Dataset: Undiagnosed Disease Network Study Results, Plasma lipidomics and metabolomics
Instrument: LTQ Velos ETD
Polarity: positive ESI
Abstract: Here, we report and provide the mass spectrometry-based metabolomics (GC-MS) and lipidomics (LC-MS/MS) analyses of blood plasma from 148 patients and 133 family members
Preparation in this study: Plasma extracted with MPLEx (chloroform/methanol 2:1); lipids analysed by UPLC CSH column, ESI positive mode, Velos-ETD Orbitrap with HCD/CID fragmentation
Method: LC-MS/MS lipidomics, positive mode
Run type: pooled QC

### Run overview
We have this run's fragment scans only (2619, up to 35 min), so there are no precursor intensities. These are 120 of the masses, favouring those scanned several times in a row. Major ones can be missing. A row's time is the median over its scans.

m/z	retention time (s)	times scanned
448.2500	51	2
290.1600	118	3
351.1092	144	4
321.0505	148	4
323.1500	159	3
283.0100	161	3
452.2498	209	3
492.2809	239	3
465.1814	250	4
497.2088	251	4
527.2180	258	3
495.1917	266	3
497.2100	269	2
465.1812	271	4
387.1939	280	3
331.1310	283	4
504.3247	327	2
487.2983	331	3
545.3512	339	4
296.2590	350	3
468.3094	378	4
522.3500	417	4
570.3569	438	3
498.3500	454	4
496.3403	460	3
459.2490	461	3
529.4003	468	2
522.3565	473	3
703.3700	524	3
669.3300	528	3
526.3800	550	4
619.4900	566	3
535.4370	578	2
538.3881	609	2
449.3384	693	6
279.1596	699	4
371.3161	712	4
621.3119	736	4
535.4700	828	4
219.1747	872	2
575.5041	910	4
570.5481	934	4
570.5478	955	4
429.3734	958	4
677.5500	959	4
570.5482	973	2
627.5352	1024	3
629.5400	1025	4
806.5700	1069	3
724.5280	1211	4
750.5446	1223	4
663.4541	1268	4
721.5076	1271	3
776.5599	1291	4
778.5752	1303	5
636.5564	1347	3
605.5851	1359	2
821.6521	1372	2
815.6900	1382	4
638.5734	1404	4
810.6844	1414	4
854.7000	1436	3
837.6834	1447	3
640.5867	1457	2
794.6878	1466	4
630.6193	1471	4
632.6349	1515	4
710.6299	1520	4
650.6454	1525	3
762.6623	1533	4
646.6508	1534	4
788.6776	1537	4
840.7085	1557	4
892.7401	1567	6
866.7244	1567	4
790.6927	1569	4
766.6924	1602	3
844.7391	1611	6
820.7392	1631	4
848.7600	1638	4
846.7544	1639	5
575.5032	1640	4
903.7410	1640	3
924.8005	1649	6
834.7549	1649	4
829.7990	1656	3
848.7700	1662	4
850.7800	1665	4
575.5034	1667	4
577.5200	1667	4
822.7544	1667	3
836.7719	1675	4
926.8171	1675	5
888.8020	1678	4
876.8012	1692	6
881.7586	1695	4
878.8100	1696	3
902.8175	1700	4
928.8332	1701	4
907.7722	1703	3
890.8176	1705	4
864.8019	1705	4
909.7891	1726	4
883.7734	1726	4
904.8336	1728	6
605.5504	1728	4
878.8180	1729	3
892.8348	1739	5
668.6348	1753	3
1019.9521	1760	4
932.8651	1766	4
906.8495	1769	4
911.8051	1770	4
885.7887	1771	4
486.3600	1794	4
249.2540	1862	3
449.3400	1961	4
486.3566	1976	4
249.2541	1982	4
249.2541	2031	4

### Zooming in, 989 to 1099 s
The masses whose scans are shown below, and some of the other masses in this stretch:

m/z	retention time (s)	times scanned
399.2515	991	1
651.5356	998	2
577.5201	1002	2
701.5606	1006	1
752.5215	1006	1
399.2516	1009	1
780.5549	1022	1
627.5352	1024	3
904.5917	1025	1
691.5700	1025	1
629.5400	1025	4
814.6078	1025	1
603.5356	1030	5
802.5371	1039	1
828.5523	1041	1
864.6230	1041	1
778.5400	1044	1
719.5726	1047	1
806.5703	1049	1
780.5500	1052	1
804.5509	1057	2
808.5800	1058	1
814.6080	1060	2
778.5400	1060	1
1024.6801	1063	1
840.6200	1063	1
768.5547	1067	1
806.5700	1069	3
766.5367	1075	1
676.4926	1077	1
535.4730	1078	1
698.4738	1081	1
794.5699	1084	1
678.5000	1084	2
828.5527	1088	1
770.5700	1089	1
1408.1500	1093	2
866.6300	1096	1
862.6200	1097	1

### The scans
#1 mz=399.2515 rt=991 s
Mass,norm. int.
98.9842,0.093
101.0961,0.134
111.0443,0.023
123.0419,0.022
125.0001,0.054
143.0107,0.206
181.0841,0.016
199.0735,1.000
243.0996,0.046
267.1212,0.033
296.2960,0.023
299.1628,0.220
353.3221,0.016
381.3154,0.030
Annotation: Level 3: C18H39O7P | [M+H]+ | Tri(butoxyethyl)phosphate or isomer | CCCCOCCOP(=O)(OCCOCCCC)OCCOCCCC. Belongs to Organic phosphoric acids and derivatives.

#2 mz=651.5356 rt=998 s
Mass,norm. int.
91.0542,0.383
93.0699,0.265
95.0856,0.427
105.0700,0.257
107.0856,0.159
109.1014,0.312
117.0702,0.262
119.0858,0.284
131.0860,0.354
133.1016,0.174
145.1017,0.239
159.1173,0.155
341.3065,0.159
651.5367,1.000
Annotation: C43H71O4+; most likely C43H72O5 as [M+H-H2O]+. No structure assigned. Estimated probability 0.95. Class: Glycerolipids.

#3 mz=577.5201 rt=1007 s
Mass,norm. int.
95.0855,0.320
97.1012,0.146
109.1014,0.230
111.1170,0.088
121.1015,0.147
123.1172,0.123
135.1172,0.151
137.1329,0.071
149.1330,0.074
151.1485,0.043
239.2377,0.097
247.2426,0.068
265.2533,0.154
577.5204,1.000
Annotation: The ion is C37H69O4+. Estimated probability 1.00. Class: Glycerolipids.

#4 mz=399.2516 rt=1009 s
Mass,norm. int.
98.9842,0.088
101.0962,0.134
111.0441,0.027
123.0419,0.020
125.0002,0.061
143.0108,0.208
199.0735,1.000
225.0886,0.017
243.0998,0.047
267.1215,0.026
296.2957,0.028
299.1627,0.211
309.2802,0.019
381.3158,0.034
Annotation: Formula C18H39O7P, ion [M+H]+. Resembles Tri(butoxyethyl)phosphate (CCCCOCCOP(=O)(OCCOCCCC)OCCOCCCC) but not peak for peak; possibly an isomer. Class: Organic phosphoric acids and derivatives.

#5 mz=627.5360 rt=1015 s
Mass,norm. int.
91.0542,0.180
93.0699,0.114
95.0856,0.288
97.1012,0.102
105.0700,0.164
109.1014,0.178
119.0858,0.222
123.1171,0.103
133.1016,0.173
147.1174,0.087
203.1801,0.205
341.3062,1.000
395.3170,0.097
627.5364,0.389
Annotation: Tentative composition C41H71O4+.

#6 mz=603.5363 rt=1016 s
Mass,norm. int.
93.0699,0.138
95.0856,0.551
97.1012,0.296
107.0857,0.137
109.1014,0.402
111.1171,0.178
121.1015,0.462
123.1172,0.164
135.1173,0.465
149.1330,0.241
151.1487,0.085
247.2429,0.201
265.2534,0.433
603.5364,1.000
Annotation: C39H71O4+; most likely C39H72O5 as [M+H-H2O]+. No structure assigned. Estimated probability 0.96. Class: Glycerolipids.

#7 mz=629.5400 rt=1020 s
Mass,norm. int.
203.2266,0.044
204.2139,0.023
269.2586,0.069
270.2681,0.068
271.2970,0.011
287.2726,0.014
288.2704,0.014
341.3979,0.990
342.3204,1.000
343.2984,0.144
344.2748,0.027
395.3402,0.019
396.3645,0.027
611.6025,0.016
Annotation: Tentative composition C41H71O4+. The selected precursor is its M+2 isotope peak.

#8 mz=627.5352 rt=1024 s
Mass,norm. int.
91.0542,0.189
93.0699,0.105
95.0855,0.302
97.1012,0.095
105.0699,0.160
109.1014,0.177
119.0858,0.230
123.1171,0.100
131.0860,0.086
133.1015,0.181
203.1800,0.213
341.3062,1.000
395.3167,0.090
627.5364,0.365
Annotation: Tentative composition C41H71O4+.

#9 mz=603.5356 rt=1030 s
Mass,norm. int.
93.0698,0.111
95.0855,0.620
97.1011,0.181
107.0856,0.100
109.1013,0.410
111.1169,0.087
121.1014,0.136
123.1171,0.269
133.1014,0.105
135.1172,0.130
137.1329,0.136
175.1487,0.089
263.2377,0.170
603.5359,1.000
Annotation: C39H71O4+; most likely C39H72O5 as [M+H-H2O]+. No structure assigned. Estimated probability 0.92. Class: Glycerolipids.

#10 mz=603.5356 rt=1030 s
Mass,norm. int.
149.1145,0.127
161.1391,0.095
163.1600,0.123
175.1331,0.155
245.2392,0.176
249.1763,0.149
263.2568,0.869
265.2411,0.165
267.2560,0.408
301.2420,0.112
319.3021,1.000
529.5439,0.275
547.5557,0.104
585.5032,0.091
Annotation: Tentative composition C39H71O4+.

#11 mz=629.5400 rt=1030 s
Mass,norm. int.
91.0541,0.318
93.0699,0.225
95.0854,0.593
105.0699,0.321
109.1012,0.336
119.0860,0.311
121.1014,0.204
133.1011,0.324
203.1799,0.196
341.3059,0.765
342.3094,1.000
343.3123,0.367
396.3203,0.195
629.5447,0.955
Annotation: Small ions: 133.1011 C10H13+, 109.1012 C8H13+, 105.0699 C8H9+, 95.0854 C7H11+, 91.0541 C7H7+.

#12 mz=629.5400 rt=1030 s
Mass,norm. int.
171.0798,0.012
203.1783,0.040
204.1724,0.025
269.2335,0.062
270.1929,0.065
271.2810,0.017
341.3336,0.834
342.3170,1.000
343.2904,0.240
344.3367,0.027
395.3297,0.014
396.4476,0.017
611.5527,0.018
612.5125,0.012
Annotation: Tentative composition C41H71O4+. The selected precursor is its M+2 isotope peak.

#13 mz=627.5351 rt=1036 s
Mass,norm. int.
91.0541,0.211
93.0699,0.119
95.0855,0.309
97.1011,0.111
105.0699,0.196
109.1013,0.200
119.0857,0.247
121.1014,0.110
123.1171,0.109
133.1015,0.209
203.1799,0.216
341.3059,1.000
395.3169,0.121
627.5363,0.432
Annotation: Tentative composition C41H71O4+.

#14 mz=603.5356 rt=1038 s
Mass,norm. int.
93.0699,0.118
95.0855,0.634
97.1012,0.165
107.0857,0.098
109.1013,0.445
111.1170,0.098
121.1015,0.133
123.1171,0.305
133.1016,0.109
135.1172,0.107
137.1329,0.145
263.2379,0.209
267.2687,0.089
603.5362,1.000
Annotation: C39H71O4+; most likely C39H72O5 as [M+H-H2O]+. No structure assigned. Estimated probability 0.92. Class: Glycerolipids.

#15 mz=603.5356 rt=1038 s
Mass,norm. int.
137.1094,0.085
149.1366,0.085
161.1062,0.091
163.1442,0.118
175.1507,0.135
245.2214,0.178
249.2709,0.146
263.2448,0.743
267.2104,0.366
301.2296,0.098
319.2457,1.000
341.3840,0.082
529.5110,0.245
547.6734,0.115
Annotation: Tentative composition C39H71O4+. A better scan would help confirm this.

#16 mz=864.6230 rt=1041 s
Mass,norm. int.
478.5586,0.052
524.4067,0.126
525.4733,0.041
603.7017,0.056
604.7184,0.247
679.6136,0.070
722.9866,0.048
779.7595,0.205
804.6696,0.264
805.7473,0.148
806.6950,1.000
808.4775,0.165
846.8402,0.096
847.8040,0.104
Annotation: Tentative composition C46H90NO11S+. A better scan would help confirm this. Much of the strong signal is not assigned to this ion.

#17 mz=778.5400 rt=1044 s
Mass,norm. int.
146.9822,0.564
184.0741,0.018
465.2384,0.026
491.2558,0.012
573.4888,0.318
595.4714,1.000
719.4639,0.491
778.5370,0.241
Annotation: Neutral losses: C3H9N to 719.4639. Tentative composition C42H78NNaO8P+. Estimated probability 0.51. Class: Glycerophospholipids.

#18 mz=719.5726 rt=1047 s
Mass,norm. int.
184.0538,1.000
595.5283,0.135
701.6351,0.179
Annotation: Tentative composition C39H80N2O7P+. A better scan would help confirm this.

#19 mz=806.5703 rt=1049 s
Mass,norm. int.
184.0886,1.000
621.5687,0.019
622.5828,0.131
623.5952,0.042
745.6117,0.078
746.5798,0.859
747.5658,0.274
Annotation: Tentative composition C46H81NO8P+. A better scan would help confirm this.

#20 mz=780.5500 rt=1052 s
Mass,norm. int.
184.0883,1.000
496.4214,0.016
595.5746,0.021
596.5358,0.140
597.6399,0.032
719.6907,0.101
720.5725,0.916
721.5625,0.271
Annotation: Likely the lipid PC 36:5 (C44H78NO8P, [M+H]+). Estimated probability 0.87.

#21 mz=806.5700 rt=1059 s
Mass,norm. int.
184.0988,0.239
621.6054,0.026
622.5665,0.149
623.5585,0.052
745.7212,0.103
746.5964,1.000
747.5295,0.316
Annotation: Tentative composition C46H81NO8P+. A better scan would help confirm this.

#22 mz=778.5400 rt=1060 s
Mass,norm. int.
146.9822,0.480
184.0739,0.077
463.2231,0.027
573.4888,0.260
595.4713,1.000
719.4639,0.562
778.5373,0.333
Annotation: Tentative composition C42H78NNaO8P+. Estimated probability 0.51. Class: Glycerophospholipids.

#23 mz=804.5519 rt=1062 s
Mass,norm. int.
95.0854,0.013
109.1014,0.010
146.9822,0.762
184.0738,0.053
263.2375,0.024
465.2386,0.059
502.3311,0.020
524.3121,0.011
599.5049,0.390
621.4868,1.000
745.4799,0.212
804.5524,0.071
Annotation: C44H80NNaO8P+; most likely C44H80NO8P as [M+Na]+. No structure assigned. Estimated probability 0.94. Class: Glycerophospholipids.

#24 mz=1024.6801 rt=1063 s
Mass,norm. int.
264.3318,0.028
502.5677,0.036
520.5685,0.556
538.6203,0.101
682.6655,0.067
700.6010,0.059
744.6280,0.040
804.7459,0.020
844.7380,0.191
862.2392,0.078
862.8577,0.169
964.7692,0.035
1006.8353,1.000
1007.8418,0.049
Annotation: Tentative composition C52H98NO18+. A better scan would help confirm this. Much of the strong signal is not assigned to this ion.

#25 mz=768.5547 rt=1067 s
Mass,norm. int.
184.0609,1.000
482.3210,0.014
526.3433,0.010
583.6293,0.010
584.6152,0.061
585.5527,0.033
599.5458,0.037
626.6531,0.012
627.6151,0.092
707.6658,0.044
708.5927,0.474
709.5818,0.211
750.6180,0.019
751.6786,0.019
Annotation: Tentative composition C43H79NO8P+.

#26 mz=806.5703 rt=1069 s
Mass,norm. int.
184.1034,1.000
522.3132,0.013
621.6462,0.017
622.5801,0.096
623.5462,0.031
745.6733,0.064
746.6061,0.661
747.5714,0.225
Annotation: Tentative composition C46H81NO8P+. A better scan would help confirm this. Much of the strong signal is not assigned to this ion.

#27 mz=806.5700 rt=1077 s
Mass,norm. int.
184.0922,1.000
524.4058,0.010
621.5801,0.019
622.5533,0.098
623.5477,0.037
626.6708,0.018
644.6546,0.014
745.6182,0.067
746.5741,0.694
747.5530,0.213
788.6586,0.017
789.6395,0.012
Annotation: Tentative composition C46H81NO8P+. A better scan would help confirm this. Much of the strong signal is not assigned to this ion.

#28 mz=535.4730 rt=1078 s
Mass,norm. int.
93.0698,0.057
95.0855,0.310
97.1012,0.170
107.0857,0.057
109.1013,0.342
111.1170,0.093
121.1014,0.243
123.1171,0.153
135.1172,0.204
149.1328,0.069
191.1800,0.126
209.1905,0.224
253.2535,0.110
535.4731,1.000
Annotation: Tentative composition C34H63O4+.

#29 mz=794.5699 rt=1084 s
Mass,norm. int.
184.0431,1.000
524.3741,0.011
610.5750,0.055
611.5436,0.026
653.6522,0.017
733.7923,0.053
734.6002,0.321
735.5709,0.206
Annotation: Tentative composition C45H81NO8P+. A better scan would help confirm this. Estimated probability 0.77.

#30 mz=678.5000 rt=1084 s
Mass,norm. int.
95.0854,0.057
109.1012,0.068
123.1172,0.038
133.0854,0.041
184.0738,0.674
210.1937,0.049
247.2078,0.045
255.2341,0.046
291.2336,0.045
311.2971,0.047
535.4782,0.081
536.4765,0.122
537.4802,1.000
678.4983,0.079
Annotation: Neutral losses: C2H8NO4P to 537.4802. Small ions: 109.1012 C8H13+, 95.0854 C7H11+.

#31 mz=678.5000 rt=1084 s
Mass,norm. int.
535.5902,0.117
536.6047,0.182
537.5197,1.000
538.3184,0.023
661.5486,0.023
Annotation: Reads as inorganic or metal-containing ion. Estimated probability 0.80.

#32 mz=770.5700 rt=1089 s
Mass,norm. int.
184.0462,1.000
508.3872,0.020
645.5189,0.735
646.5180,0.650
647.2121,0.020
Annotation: Tentative composition C43H81NO8P+.

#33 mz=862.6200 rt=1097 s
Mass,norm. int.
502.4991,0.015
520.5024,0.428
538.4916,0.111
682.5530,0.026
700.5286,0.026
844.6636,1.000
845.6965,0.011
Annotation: Tentative composition C46H88NO13+. A better scan would help confirm this. Much of the strong signal is not assigned to this ion.

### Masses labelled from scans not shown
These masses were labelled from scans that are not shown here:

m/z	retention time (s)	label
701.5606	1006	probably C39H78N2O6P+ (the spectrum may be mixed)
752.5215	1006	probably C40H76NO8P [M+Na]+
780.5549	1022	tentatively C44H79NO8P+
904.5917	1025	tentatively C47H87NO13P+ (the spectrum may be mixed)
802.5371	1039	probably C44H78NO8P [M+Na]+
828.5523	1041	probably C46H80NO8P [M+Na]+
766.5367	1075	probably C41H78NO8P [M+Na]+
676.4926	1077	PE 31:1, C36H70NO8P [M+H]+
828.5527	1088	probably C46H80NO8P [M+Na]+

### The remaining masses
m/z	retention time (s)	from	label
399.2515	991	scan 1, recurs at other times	tentatively Tri(butoxyethyl)phosphate or an isomer, C18H39O7P [M+H]+, usually a lab contaminant (perhaps background, or a peak's tail)
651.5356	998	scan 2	probably C43H72O5 [M+H-H2O]+
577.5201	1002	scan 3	C37H69O4+
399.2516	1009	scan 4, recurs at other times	tentatively Tri(butoxyethyl)phosphate or an isomer, C18H39O7P [M+H]+, usually a lab contaminant (perhaps background, or a peak's tail)
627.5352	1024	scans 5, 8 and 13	tentatively C41H71O4+
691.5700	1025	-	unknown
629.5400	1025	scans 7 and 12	perhaps an isotope peak of C41H71O4+
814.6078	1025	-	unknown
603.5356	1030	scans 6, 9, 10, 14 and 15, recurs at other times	probably C39H72O5 [M+H-H2O]+ (perhaps background, or a peak's tail)
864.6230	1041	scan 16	tentatively C46H90NO11S+ (the spectrum may be mixed)
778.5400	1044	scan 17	tentatively C42H78NNaO8P+
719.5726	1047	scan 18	tentatively C39H80N2O7P+
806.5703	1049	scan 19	tentatively C46H81NO8P+
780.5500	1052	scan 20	likely PC 36:5, C44H78NO8P [M+H]+
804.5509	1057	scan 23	probably C44H80NO8P [M+Na]+
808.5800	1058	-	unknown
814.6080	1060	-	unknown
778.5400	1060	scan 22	tentatively C42H78NNaO8P+
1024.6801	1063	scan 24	tentatively C52H98NO18+ (the spectrum may be mixed)
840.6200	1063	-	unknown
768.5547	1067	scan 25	tentatively C43H79NO8P+
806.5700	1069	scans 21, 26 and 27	tentatively C46H81NO8P+
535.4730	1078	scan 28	tentatively C34H63O4+
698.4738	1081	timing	probably [M+Na]+ of the molecule that gives 676.4926 (PE 31:1)
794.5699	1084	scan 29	tentatively C45H81NO8P+
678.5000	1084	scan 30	unknown
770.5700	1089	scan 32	tentatively C43H81NO8P+
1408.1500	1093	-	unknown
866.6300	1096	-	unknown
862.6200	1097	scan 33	tentatively C46H88NO13+ (the spectrum may be mixed)

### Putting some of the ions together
- At 1077 s, 2 masses probably come from one molecule, PE 31:1 (C36H70NO8P): 676.4926 [M+H]+ and 698.4738 [M+Na]+.